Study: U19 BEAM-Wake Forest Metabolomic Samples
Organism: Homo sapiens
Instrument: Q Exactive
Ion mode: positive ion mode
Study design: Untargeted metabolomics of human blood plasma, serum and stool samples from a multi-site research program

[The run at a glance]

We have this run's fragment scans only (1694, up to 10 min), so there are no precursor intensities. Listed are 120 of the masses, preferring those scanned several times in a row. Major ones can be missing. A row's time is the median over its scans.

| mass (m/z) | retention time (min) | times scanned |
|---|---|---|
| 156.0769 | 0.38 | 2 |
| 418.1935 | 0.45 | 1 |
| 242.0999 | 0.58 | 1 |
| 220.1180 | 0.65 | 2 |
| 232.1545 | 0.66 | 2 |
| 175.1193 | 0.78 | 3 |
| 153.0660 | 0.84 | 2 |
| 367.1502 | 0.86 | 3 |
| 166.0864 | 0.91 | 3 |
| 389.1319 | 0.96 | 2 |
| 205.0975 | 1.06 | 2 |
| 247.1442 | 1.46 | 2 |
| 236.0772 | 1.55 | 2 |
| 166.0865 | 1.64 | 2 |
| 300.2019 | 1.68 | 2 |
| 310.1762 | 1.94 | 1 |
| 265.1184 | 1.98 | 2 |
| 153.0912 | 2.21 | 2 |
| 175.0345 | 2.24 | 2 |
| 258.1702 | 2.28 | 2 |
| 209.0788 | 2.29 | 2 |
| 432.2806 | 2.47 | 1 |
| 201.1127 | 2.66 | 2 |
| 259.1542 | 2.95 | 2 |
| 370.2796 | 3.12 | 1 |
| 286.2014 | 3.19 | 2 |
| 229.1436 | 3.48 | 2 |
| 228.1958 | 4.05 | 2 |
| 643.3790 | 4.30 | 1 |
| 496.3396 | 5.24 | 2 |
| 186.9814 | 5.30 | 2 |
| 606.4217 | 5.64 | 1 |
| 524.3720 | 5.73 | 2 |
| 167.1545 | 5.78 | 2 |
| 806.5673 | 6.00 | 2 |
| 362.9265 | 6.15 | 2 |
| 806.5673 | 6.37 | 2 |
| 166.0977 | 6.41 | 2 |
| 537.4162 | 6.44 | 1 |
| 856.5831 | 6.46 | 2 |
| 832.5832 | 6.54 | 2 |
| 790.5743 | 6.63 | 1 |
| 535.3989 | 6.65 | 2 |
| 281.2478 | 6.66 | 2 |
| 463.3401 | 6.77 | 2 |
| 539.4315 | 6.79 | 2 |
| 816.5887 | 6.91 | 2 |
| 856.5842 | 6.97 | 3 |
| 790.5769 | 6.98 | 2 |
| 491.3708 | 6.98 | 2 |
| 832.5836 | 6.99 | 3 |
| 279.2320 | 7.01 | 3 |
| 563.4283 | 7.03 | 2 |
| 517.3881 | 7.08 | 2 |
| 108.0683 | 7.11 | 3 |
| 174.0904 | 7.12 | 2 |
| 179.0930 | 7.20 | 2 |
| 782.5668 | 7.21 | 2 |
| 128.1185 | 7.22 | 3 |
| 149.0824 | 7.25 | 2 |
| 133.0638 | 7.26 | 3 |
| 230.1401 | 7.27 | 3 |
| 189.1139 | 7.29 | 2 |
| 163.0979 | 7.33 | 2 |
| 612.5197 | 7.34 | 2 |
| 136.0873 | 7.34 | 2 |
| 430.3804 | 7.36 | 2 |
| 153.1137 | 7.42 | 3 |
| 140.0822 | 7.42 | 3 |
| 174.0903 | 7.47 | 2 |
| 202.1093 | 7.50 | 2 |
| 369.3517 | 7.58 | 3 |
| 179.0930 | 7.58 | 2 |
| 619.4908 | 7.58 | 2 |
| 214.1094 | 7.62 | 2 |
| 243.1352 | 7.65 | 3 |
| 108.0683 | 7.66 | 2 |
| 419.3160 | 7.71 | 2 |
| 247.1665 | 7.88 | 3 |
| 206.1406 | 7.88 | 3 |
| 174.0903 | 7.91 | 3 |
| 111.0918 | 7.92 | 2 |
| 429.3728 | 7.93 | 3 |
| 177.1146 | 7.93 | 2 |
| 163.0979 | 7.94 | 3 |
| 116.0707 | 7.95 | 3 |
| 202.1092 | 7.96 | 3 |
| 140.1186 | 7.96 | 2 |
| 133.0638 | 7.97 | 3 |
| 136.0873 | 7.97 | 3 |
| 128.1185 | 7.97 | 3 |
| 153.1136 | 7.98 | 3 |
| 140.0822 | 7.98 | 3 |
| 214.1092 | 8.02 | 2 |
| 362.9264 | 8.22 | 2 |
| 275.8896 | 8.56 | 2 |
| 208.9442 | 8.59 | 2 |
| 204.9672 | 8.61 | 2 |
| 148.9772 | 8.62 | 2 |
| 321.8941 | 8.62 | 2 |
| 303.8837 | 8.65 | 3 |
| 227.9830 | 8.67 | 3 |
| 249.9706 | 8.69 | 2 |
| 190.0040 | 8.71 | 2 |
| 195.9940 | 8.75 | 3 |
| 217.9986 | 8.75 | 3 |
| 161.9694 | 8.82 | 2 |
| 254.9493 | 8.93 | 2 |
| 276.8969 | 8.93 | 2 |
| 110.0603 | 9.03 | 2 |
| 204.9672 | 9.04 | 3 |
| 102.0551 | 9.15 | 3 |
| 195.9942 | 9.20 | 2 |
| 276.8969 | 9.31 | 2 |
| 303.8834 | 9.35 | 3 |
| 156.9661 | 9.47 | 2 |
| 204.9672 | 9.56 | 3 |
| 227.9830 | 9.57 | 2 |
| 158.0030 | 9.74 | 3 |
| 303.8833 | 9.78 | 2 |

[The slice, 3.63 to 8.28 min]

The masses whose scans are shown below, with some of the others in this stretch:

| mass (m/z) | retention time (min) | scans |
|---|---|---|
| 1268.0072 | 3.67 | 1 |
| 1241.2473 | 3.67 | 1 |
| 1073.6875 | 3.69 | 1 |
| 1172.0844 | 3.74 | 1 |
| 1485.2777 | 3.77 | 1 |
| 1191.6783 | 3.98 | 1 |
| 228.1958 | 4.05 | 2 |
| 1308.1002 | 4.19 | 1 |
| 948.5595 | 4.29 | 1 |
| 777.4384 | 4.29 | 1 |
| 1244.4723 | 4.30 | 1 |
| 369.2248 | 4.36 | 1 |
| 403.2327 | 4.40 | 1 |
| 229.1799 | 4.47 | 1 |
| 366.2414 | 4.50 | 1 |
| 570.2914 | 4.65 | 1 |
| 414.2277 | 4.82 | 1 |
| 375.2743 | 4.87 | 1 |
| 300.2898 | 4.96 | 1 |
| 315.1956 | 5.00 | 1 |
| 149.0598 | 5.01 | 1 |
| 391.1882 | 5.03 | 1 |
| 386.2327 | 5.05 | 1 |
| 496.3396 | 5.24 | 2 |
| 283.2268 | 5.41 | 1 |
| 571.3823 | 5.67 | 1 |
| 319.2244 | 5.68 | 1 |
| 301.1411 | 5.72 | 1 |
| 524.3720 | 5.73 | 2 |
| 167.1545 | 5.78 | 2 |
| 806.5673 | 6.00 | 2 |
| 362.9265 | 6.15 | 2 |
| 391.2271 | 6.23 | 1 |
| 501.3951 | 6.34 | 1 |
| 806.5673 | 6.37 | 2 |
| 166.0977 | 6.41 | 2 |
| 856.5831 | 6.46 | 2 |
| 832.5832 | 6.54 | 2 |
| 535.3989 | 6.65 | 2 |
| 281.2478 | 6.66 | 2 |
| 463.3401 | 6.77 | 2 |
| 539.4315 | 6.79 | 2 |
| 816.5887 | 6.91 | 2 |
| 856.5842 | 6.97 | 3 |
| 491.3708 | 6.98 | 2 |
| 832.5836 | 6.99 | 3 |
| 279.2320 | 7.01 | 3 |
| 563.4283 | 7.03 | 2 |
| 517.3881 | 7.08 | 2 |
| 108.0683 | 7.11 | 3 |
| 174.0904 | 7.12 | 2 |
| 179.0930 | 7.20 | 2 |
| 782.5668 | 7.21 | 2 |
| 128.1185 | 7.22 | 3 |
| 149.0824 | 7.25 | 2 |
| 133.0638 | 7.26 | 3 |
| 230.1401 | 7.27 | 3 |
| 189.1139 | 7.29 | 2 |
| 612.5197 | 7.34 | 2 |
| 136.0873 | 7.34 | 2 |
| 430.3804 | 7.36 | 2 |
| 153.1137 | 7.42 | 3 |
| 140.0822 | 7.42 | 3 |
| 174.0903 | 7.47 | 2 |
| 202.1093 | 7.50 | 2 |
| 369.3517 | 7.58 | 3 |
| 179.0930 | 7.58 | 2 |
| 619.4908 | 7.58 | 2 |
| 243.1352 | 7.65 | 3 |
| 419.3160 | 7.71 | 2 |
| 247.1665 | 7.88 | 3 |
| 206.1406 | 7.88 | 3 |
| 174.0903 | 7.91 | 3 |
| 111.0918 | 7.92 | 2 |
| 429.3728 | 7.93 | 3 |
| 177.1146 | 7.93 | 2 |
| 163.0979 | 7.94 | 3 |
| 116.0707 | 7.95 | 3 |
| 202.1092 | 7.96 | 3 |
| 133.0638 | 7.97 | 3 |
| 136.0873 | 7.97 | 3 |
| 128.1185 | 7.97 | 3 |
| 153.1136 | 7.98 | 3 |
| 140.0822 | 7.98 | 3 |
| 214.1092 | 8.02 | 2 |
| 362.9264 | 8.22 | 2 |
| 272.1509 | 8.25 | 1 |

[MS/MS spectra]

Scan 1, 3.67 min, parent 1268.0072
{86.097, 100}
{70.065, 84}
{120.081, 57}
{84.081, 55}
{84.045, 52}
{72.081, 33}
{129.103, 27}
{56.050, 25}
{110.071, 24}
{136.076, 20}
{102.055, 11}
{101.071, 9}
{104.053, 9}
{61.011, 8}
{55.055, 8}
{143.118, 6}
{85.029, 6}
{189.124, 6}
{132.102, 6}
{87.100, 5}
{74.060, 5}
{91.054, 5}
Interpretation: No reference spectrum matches. No confident formula. Fragments with one fitting formula: 143.118 C7H15N2O+, 136.076 C8H10NO+, 132.102 C6H14NO2+, 129.103 C6H13N2O+, 120.081 C8H10N+, 110.071 C5H8N3+, 102.055 C4H8NO2+, 101.071 C4H9N2O+, 86.097 C5H12N+, 85.029 C4H5O2+, 84.081 C5H10N+, 84.045 C4H6NO+, 74.060 C3H8NO+, 72.081 C4H10N+, 70.065 C4H8N+, 56.050 C3H6N+, 55.055 C4H7+.

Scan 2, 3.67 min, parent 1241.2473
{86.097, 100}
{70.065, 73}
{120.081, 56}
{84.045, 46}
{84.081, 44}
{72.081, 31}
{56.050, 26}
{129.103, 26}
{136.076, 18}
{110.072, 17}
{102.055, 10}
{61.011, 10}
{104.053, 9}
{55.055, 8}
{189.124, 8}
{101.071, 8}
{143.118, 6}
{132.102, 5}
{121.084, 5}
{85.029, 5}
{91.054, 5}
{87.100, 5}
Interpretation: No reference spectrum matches. No confident formula. Fragments with one fitting formula: 143.118 C7H15N2O+, 136.076 C8H10NO+, 132.102 C6H14NO2+, 129.103 C6H13N2O+, 120.081 C8H10N+, 110.072 C5H8N3+, 102.055 C4H8NO2+, 101.071 C4H9N2O+, 86.097 C5H12N+, 84.081 C5H10N+, 84.045 C4H6NO+, 72.081 C4H10N+, 70.065 C4H8N+, 56.050 C3H6N+, 55.055 C4H7+.

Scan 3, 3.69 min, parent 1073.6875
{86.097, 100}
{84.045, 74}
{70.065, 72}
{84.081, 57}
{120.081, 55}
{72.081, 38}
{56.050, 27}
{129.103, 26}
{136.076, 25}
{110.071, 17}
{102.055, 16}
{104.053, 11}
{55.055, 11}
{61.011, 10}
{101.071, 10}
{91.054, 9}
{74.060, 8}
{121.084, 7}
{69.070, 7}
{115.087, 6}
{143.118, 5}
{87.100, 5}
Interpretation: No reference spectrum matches. No confident formula. Fragments with one fitting formula: 143.118 C7H15N2O+, 136.076 C8H10NO+, 129.103 C6H13N2O+, 120.081 C8H10N+, 115.087 C5H11N2O+, 110.071 C5H8N3+, 102.055 C4H8NO2+, 101.071 C4H9N2O+, 91.054 C7H7+, 86.097 C5H12N+, 84.081 C5H10N+, 84.045 C4H6NO+, 74.060 C3H8NO+, 72.081 C4H10N+, 70.065 C4H8N+, 69.070 C5H9+, 56.050 C3H6N+, 55.055 C4H7+.

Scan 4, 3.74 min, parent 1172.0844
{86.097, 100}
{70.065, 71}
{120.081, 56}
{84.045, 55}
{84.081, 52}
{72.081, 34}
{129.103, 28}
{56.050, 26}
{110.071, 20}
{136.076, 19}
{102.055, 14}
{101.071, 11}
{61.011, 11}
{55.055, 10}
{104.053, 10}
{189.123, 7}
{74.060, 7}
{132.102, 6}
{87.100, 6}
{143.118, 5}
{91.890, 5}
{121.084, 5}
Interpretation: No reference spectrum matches. No confident formula. Fragments with one fitting formula: 143.118 C7H15N2O+, 136.076 C8H10NO+, 132.102 C6H14NO2+, 129.103 C6H13N2O+, 120.081 C8H10N+, 110.071 C5H8N3+, 102.055 C4H8NO2+, 101.071 C4H9N2O+, 86.097 C5H12N+, 84.081 C5H10N+, 84.045 C4H6NO+, 74.060 C3H8NO+, 72.081 C4H10N+, 70.065 C4H8N+, 56.050 C3H6N+, 55.055 C4H7+.

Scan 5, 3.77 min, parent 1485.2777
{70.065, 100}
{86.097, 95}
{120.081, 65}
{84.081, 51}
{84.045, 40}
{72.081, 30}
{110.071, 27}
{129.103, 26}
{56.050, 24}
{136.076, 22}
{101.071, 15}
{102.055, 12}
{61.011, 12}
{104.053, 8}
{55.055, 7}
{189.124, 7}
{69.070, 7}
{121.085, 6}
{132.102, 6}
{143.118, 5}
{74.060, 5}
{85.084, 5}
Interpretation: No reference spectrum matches. No confident formula. Fragments with one fitting formula: 143.118 C7H15N2O+, 136.076 C8H10NO+, 132.102 C6H14NO2+, 129.103 C6H13N2O+, 120.081 C8H10N+, 110.071 C5H8N3+, 102.055 C4H8NO2+, 101.071 C4H9N2O+, 86.097 C5H12N+, 84.081 C5H10N+, 84.045 C4H6NO+, 72.081 C4H10N+, 70.065 C4H8N+, 69.070 C5H9+, 56.050 C3H6N+, 55.055 C4H7+.

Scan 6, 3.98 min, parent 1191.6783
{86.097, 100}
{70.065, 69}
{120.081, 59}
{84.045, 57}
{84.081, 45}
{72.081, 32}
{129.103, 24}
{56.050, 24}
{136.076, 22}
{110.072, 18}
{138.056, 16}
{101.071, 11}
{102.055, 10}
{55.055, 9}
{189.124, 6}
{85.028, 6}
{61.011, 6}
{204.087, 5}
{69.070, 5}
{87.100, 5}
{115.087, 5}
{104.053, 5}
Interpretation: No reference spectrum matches. No confident formula. Fragments with one fitting formula: 138.056 C7H8NO2+, 136.076 C8H10NO+, 129.103 C6H13N2O+, 120.081 C8H10N+, 115.087 C5H11N2O+, 110.072 C5H8N3+, 102.055 C4H8NO2+, 101.071 C4H9N2O+, 86.097 C5H12N+, 85.028 C4H5O2+, 84.081 C5H10N+, 84.045 C4H6NO+, 72.081 C4H10N+, 70.065 C4H8N+, 69.070 C5H9+, 56.050 C3H6N+, 55.055 C4H7+.

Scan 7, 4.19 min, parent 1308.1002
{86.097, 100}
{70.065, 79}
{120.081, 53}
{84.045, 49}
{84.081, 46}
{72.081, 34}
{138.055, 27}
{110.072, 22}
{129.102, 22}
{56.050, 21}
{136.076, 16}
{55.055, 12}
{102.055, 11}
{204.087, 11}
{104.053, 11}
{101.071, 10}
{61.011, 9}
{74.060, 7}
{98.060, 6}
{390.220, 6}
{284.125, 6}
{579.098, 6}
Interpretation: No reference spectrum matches. No confident formula. Fragments with one fitting formula: 138.055 C7H8NO2+, 136.076 C8H10NO+, 129.102 C6H13N2O+, 120.081 C8H10N+, 110.072 C5H8N3+, 102.055 C4H8NO2+, 101.071 C4H9N2O+, 98.060 C5H8NO+, 86.097 C5H12N+, 84.081 C5H10N+, 84.045 C4H6NO+, 74.060 C3H8NO+, 72.081 C4H10N+, 70.065 C4H8N+, 56.050 C3H6N+, 55.055 C4H7+.

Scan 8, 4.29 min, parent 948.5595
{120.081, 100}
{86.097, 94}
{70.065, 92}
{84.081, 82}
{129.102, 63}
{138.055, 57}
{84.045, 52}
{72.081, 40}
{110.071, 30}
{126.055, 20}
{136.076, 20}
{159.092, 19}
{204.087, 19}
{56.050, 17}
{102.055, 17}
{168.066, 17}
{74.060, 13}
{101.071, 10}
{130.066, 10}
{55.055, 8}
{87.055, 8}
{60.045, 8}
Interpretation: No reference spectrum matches. No confident formula. Fragments with one fitting formula: 168.066 C8H10NO3+, 159.092 C10H11N2+, 138.055 C7H8NO2+, 136.076 C8H10NO+, 130.066 C9H8N+, 129.102 C6H13N2O+, 126.055 C6H8NO2+, 120.081 C8H10N+, 110.071 C5H8N3+, 102.055 C4H8NO2+, 101.071 C4H9N2O+, 87.055 C3H7N2O+, 86.097 C5H12N+, 84.081 C5H10N+, 84.045 C4H6NO+, 74.060 C3H8NO+, 72.081 C4H10N+, 70.065 C4H8N+, 60.045 C2H6NO+, 56.050 C3H6N+, 55.055 C4H7+.

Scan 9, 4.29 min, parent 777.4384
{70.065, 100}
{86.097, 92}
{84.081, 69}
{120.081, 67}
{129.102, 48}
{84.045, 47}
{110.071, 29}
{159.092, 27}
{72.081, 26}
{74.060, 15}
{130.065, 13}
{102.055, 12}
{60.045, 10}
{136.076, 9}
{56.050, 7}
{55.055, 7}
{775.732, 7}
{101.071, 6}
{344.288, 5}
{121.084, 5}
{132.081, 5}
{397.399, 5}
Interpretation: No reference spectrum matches. No confident formula. Fragments with one fitting formula: 159.092 C10H11N2+, 136.076 C8H10NO+, 132.081 C9H10N+, 130.065 C9H8N+, 129.102 C6H13N2O+, 120.081 C8H10N+, 110.071 C5H8N3+, 102.055 C4H8NO2+, 101.071 C4H9N2O+, 86.097 C5H12N+, 84.081 C5H10N+, 84.045 C4H6NO+, 74.060 C3H8NO+, 72.081 C4H10N+, 70.065 C4H8N+, 60.045 C2H6NO+, 56.050 C3H6N+, 55.055 C4H7+.

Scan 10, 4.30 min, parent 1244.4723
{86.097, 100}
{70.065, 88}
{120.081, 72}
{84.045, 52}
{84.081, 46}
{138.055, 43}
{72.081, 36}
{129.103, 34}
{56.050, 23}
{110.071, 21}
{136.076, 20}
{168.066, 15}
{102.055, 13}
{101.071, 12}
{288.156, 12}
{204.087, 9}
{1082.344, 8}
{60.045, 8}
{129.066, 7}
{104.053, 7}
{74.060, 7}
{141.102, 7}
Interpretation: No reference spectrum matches. No confident formula. Fragments with one fitting formula: 168.066 C8H10NO3+, 138.055 C7H8NO2+, 136.076 C8H10NO+, 129.103 C6H13N2O+, 129.066 C5H9N2O2+, 120.081 C8H10N+, 110.071 C5H8N3+, 102.055 C4H8NO2+, 101.071 C4H9N2O+, 86.097 C5H12N+, 84.081 C5H10N+, 84.045 C4H6NO+, 74.060 C3H8NO+, 72.081 C4H10N+, 70.065 C4H8N+, 60.045 C2H6NO+, 56.050 C3H6N+.

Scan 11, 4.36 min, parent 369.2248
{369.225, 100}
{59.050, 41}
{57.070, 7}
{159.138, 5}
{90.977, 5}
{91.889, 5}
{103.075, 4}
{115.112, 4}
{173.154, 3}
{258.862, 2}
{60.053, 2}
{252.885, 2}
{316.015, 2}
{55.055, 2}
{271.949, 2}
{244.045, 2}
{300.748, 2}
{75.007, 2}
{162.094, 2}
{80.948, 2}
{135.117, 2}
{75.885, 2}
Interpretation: C18H34NaO6+; most likely C18H34O6 as [M+Na]+. No structure assigned. Class: Fatty Acyls. Another ion of the same compound would help confirm this.
Fragment ions: m/z 55.055 C4H7+; m/z 57.070 C4H9+; m/z 59.050 C3H7O+; m/z 103.075 C5H11O2+; m/z 115.112 C7H15O+; m/z 135.117 C10H15+; m/z 159.138 C9H19O2+; m/z 173.154 C10H21O2+; m/z 369.225 precursor

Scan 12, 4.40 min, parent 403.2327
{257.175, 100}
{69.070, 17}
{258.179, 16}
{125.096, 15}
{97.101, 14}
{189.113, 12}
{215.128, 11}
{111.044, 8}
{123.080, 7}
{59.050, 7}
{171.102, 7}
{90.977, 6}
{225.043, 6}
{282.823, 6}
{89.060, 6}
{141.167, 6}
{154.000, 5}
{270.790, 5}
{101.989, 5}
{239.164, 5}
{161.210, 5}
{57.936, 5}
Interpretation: C20H35O8+; most likely C20H34O8 as [M+H]+. No structure assigned.
Fragment ions: m/z 59.050 C3H7O+; m/z 69.070 C5H9+; m/z 89.060 C4H9O2+; m/z 97.101 C7H13+; m/z 111.044 C6H7O2+; m/z 123.080 C8H11O+; m/z 125.096 C8H13O+; m/z 171.102 C9H15O3+; m/z 189.113 C9H17O4+; m/z 215.128 C11H19O4+; m/z 239.164 C14H23O3+; m/z 257.175 C14H25O4+
Possible structures for C20H34O8 [M+H]+ (probability): CC(C)(COC(=O)CCCCCCCC(=O)O)COC(=O)CCCCC(=O)O (in silico) 0.18; other 0.82

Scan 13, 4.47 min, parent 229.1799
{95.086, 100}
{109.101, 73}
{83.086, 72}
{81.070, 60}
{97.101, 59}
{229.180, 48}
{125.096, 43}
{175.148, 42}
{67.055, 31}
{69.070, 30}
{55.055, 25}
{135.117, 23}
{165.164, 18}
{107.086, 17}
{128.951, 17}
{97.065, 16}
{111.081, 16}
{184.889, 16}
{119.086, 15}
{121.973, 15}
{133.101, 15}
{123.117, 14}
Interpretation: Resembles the [M+H]+ spectrum of FA 18:2;O (m/z 297.2424); the precursor differs by -C5H8. Ion C13H25O3+, neutral C13H24O3. The formula is firmer than the structure.
Fragment ions: m/z 55.055 C4H7+; m/z 67.055 C5H7+; m/z 69.070 C5H9+; m/z 81.070 C6H9+; m/z 83.086 C6H11+; m/z 95.086 C7H11+; m/z 97.065 C6H9O+; m/z 97.101 C7H13+; m/z 107.086 C8H11+; m/z 109.101 C8H13+; m/z 111.081 C7H11O+; m/z 119.086 C9H11+; m/z 123.117 C9H15+; m/z 125.096 C8H13O+; m/z 133.101 C10H13+; m/z 135.117 C10H15+; m/z 175.148 C13H19+ loss of 3 H2O; m/z 229.180 precursor

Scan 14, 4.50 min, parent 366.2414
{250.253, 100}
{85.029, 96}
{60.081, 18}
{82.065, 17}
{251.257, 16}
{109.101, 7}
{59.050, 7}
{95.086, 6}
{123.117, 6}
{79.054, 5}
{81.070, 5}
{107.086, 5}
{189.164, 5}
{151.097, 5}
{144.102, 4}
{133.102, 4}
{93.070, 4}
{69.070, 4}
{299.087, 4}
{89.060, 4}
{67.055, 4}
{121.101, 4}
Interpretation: Tentative composition C17H37NO5P+. Class: Organic phosphoric acids and derivatives.
Fragment ions: m/z 59.050 C3H7O+; m/z 60.081 C3H10N+; m/z 67.055 C5H7+; m/z 69.070 C5H9+; m/z 79.054 C6H7+; m/z 81.070 C6H9+; m/z 82.065 C5H8N+; m/z 85.029 C4H5O2+; m/z 93.070 C7H9+; m/z 95.086 C7H11+; m/z 107.086 C8H11+; m/z 109.101 C8H13+; m/z 121.101 C9H13+; m/z 123.117 C9H15+; m/z 133.102 C10H13+; m/z 144.102 C7H14NO2+; m/z 189.164 C14H21+

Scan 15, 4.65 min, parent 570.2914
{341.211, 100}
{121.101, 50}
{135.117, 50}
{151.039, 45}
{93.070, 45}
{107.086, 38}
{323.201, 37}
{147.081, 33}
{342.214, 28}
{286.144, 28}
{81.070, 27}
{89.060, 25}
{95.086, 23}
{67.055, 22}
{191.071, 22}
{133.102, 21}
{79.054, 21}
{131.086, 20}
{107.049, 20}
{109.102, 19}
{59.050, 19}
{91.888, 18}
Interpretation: The ion is C28H44NO11+.
Fragment ions: m/z 59.050 C3H7O+; m/z 67.055 C5H7+; m/z 79.054 C6H7+; m/z 81.070 C6H9+; m/z 89.060 C4H9O2+; m/z 93.070 C7H9+; m/z 95.086 C7H11+; m/z 107.049 C7H7O+; m/z 107.086 C8H11+; m/z 109.102 C8H13+; m/z 121.101 C9H13+; m/z 131.086 C10H11+; m/z 133.102 C10H13+; m/z 135.117 C10H15+; m/z 147.081 C10H11O+; m/z 151.039 C8H7O3+; m/z 191.071 C11H11O3+; m/z 286.144 C17H20NO3+; m/z 341.211 C22H29O3+

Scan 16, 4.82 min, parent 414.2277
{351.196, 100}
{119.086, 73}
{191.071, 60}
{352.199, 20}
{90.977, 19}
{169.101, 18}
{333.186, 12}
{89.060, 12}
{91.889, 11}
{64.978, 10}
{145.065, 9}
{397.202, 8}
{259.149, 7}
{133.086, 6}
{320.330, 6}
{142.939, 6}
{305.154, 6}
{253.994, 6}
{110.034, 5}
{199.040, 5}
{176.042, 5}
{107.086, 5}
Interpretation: Tentative composition C24H32NO5+.
Fragment ions: m/z 107.086 C8H11+; m/z 119.086 C9H11+; m/z 145.065 C10H9O+; m/z 169.101 C13H13+; m/z 191.071 C11H11O3+; m/z 305.154 C21H21O2+; m/z 333.186 C23H25O2+; m/z 351.196 C23H27O3+ loss of CH5NO2; m/z 397.202 C24H29O5+ loss of NH3

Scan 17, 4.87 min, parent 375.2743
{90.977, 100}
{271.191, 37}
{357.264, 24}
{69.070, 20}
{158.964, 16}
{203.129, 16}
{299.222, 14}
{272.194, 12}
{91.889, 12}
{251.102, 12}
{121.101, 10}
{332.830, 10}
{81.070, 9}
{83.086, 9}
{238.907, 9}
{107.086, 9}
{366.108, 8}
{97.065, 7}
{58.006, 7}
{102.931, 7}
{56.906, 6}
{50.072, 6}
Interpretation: The ion is C20H39O6+. This scan alone may not settle the call. Much of the strong signal is not assigned to this ion.

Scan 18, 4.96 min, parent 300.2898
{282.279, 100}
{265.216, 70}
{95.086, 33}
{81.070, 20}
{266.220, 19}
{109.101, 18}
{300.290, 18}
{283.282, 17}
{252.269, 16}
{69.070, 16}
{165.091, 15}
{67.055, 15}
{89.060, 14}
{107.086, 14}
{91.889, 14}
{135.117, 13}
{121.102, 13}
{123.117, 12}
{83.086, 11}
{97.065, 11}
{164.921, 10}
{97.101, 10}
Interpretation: The ion is C18H38NO2+. May be an in-source fragment.
Fragment ions: m/z 67.055 C5H7+; m/z 69.070 C5H9+; m/z 81.070 C6H9+; m/z 83.086 C6H11+; m/z 95.086 C7H11+; m/z 97.065 C6H9O+; m/z 97.101 C7H13+; m/z 107.086 C8H11+; m/z 109.101 C8H13+; m/z 121.102 C9H13+; m/z 123.117 C9H15+; m/z 135.117 C10H15+; m/z 252.269 C17H34N+ loss of CH4O2; m/z 282.279 C18H36NO+ loss of H2O; m/z 300.290 precursor

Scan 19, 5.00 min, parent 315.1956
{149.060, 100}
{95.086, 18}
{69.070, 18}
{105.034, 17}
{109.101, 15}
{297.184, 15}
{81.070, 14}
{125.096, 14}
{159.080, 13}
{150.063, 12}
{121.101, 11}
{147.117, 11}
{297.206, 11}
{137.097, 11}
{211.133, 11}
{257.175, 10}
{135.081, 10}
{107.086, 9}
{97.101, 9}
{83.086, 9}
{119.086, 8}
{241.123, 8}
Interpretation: The ion is C20H27O3+.
Fragment ions: m/z 69.070 C5H9+; m/z 81.070 C6H9+; m/z 83.086 C6H11+; m/z 95.086 C7H11+; m/z 97.101 C7H13+; m/z 105.034 C7H5O+; m/z 107.086 C8H11+; m/z 109.101 C8H13+; m/z 119.086 C9H11+; m/z 121.101 C9H13+; m/z 125.096 C8H13O+; m/z 135.081 C9H11O+; m/z 137.097 C9H13O+; m/z 147.117 C11H15+; m/z 149.060 C9H9O2+; m/z 159.080 C11H11O+; m/z 211.133 C12H19O3+; m/z 241.123 C16H17O2+ loss of C4H10O; m/z 297.184 C20H25O2+ loss of H2O

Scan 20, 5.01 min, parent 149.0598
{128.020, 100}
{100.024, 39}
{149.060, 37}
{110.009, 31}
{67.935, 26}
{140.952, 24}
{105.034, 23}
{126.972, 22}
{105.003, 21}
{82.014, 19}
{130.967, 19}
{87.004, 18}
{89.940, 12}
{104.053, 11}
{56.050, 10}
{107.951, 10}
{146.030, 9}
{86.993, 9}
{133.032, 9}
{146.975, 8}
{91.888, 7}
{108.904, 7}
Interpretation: Tentative composition C9H9O2+. May be an in-source fragment. Much of the strong signal is not assigned to this ion.

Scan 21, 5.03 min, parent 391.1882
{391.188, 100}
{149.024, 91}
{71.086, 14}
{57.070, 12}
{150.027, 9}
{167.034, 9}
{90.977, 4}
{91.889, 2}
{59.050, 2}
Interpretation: C23H28NaO4+; most likely C23H28O4 as [M+Na]+. No structure assigned. Another ion of the same compound would help confirm this.
Fragment ions: m/z 57.070 C4H9+; m/z 71.086 C5H11+; m/z 149.024 C8H5O3+; m/z 167.034 C8H7O4+; m/z 391.188 precursor

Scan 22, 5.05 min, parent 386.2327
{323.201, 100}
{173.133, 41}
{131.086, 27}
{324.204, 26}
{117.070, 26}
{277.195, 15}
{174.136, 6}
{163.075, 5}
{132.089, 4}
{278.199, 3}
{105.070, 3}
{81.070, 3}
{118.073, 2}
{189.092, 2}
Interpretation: Appears at about the same time as scan 21, and together they fit one molecule, C23H28O4, as [M+Na]+ there and [M+NH4]+ here. [M+NH4]+ of C23H28O4; best candidate, uncertain: CC(C(=O)O)c1ccc(CCCCCc2ccc(C(C)C(=O)O)cc2)cc1. Class: Prenol lipids.
Fragment ions: m/z 117.070 C9H9+; m/z 131.086 C10H11+; m/z 163.075 C10H11O2+; m/z 173.133 C13H17+; m/z 277.195 C21H25+; m/z 323.201 C22H27O2+ loss of CH5NO2
Possible structures for C23H28O4 [M+NH4]+ (probability): CC(C(=O)O)c1ccc(CCCCCc2ccc(C(C)C(=O)O)cc2)cc1 0.54; 2-[4-[7-[4-(carboxymethyl)phenyl]heptyl]phenyl]acetic acid, O=C(O)Cc1ccc(CCCCCCCc2ccc(CC(=O)O)cc2)cc1 0.09; CC(C(=O)O)c1ccc(CC(C)(C)Cc2ccc(C(C)C(=O)O)cc2)cc1 0.05; other 0.32

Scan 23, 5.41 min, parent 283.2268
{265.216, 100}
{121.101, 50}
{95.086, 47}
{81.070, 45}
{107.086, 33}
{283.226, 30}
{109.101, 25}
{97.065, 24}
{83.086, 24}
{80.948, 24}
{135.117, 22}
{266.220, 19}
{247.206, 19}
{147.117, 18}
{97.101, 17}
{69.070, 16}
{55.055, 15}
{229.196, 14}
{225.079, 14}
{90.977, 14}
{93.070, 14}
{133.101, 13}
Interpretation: The ion is C17H31O3+.
Fragment ions: m/z 55.055 C4H7+; m/z 69.070 C5H9+; m/z 81.070 C6H9+; m/z 83.086 C6H11+; m/z 93.070 C7H9+; m/z 95.086 C7H11+; m/z 97.065 C6H9O+; m/z 97.101 C7H13+; m/z 107.086 C8H11+; m/z 109.101 C8H13+; m/z 121.101 C9H13+; m/z 133.101 C10H13+; m/z 135.117 C10H15+; m/z 147.117 C11H15+; m/z 229.196 C17H25+ loss of 3 H2O; m/z 247.206 C17H27O+ loss of 2 H2O; m/z 265.216 C17H29O2+ loss of H2O; m/z 283.226 precursor

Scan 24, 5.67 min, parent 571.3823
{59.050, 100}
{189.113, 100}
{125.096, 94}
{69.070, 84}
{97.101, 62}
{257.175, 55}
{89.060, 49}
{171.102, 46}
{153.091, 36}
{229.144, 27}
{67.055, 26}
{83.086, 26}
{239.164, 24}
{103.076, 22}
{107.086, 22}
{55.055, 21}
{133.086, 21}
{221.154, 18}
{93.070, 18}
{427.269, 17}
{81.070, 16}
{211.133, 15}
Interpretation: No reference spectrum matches. Formula candidates: C31H55O9+ 0.24. Fragments with one fitting formula: 171.102 C9H15O3+, 133.086 C6H13O3+, 125.096 C8H13O+, 107.086 C8H11+, 103.076 C5H11O2+, 97.101 C7H13+, 93.070 C7H9+, 89.060 C4H9O2+, 83.086 C6H11+, 81.070 C6H9+, 69.070 C5H9+, 67.055 C5H7+, 59.050 C3H7O+, 55.055 C4H7+.

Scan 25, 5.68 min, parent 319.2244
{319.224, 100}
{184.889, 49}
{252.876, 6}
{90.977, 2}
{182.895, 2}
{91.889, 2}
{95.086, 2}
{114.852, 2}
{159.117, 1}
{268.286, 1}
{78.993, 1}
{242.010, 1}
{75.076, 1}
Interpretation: The ion is C18H32NaO3+. Another ion of the same compound would help confirm this.

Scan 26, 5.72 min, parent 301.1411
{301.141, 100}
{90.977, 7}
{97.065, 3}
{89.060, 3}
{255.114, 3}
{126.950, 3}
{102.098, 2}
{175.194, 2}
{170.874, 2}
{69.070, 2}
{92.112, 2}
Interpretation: Tentative composition C16H22NaO4+. This scan alone may not settle the call.

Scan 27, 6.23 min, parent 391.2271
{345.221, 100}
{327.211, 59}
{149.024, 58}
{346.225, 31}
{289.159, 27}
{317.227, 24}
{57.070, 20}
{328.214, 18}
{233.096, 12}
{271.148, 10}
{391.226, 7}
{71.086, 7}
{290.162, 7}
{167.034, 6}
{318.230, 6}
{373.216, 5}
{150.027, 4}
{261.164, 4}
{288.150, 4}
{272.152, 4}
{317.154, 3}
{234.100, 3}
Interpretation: Tentative composition C26H31O3+.
Fragment ions: m/z 57.070 C4H9+; m/z 71.086 C5H11+; m/z 149.024 C8H5O3+; m/z 233.096 C17H13O+; m/z 261.164 C20H21+; m/z 271.148 C21H19+; m/z 289.159 C21H21O+; m/z 317.227 C24H29+ loss of C2H2O3; m/z 327.211 C25H27+ loss of CH2O2 + H2O; m/z 345.221 C25H29O+ loss of CH2O2; m/z 373.216 C26H29O2+ loss of H2O; m/z 391.226 precursor

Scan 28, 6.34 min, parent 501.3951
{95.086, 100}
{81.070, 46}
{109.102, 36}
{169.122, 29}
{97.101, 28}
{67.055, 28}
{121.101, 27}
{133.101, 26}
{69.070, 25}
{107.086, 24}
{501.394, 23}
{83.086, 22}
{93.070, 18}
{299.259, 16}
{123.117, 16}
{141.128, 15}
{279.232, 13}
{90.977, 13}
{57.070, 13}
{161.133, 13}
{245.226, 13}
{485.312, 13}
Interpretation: The ion is C32H53O4+.
Fragment ions: m/z 57.070 C4H9+; m/z 67.055 C5H7+; m/z 69.070 C5H9+; m/z 81.070 C6H9+; m/z 83.086 C6H11+; m/z 93.070 C7H9+; m/z 95.086 C7H11+; m/z 97.101 C7H13+; m/z 107.086 C8H11+; m/z 109.102 C8H13+; m/z 121.101 C9H13+; m/z 123.117 C9H15+; m/z 133.101 C10H13+; m/z 141.128 C9H17O+; m/z 161.133 C12H17+; m/z 169.122 C10H17O2+; m/z 245.226 C18H29+; m/z 279.232 C18H31O2+; m/z 299.259 C18H35O3+; m/z 501.394 precursor

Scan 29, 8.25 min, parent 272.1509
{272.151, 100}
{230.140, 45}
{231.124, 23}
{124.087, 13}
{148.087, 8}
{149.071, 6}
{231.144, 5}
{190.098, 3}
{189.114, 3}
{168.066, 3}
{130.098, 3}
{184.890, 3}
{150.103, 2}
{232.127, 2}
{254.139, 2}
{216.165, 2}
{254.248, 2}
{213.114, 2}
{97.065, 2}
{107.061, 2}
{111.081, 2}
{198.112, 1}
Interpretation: Ion C14H18N5O+; neutral C14H17N5O, RDBE 9; structure open.
Fragment ions: m/z 124.087 C6H10N3+; m/z 130.098 C5H12N3O+; m/z 148.087 C8H10N3+; m/z 149.071 C8H9N2O+; m/z 150.103 C8H12N3+; m/z 189.114 C10H13N4+ loss of C4H5NO; m/z 190.098 C10H12N3O+ loss of C4H6N2; m/z 230.140 C12H16N5+ loss of C2H2O; m/z 231.124 C12H15N4O+ loss of C2H3N; m/z 272.151 precursor

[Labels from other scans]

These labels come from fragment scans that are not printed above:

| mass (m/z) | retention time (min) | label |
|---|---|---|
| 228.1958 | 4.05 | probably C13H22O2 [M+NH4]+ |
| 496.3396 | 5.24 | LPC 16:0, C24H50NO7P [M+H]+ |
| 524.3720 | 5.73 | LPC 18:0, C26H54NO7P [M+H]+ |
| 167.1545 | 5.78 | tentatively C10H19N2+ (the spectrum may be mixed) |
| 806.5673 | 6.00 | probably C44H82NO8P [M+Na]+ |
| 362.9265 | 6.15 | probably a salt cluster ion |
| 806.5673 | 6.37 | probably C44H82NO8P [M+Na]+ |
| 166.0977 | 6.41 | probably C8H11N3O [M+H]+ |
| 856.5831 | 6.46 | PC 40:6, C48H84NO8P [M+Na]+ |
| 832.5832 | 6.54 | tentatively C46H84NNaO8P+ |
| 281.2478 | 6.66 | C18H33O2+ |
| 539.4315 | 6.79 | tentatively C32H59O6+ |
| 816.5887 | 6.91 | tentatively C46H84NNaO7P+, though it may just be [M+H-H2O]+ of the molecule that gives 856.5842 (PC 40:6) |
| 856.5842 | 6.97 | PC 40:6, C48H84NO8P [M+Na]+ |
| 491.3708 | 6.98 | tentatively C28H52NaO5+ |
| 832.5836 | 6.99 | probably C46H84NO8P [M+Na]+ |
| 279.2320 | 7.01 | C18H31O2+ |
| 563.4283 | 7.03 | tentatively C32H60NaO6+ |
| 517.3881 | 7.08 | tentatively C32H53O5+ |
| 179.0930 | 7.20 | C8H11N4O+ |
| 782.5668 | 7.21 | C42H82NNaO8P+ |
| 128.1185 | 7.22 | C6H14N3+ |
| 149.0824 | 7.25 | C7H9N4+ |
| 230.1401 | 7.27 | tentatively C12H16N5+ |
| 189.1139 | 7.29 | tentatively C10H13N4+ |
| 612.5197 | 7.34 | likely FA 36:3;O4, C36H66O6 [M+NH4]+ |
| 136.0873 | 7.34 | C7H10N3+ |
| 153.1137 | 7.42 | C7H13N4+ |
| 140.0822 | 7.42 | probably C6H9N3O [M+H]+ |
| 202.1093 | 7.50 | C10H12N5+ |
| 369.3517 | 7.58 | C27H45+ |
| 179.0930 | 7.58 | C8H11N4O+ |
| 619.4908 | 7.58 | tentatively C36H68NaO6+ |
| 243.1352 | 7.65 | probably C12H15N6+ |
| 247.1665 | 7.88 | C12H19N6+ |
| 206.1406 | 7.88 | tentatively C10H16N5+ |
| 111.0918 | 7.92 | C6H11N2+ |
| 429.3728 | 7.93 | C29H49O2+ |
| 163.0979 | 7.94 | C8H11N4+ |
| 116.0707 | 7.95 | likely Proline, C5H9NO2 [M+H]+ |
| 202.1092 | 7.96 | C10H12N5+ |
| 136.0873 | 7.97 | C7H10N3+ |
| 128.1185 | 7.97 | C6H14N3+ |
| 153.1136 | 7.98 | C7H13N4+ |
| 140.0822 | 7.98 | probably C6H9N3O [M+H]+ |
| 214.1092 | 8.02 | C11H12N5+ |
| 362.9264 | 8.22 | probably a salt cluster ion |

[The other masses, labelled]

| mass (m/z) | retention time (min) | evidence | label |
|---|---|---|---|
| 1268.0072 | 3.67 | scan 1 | unlabelled |
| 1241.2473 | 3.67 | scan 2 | unlabelled |
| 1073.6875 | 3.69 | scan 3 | unlabelled |
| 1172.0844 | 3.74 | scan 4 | unlabelled |
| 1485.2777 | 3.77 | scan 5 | unlabelled |
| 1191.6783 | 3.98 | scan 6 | unlabelled |
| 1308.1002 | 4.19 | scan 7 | unlabelled |
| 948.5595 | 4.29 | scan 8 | unlabelled |
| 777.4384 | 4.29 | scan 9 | unlabelled |
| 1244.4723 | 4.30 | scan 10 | unlabelled |
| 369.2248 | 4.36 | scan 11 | probably C18H34O6 [M+Na]+ |
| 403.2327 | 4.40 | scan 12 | probably C20H34O8 [M+H]+ |
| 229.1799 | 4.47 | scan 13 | probably C13H24O3 [M+H]+ |
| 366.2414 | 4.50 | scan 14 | tentatively C17H37NO5P+ |
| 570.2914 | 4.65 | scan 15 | C28H44NO11+ |
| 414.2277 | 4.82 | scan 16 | tentatively C24H32NO5+ |
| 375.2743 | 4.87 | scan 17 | probably C20H39O6+ (the spectrum may be mixed) |
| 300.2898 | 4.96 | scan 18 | C18H38NO2+ |
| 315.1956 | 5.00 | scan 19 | C20H27O3+ |
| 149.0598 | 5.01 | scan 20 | tentatively C9H9O2+ (the spectrum may be mixed) |
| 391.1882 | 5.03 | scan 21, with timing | probably [M+Na]+ of the molecule that gives 386.2327 (C23H28O4) |
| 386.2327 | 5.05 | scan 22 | tentatively CC(C(=O)O)c1ccc(CCCCCc2ccc(C(C)C(=O)O)cc2)cc1, C23H28O4 [M+NH4]+ |
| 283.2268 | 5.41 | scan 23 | C17H31O3+ |
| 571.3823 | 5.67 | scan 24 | unlabelled |
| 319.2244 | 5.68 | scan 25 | probably C18H32NaO3+ |
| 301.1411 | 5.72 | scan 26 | tentatively C16H22NaO4+ |
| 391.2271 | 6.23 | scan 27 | tentatively C26H31O3+ |
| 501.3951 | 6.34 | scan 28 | C32H53O4+ |
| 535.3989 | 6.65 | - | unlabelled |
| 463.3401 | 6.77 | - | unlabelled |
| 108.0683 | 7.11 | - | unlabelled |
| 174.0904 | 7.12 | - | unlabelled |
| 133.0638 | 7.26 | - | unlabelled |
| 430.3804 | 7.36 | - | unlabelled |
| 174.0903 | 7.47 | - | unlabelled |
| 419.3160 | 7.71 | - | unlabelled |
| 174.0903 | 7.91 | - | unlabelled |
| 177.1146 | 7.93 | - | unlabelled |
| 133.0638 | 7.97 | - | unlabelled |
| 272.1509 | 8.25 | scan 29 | C14H18N5O+ |

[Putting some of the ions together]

- At 5.05 min, 2 masses probably come from one molecule, tentatively CC(C(=O)O)c1ccc(CCCCCc2ccc(C(C)C(=O)O)cc2)cc1 (C23H28O4): 386.2327 [M+NH4]+ and 391.1882 [M+Na]+.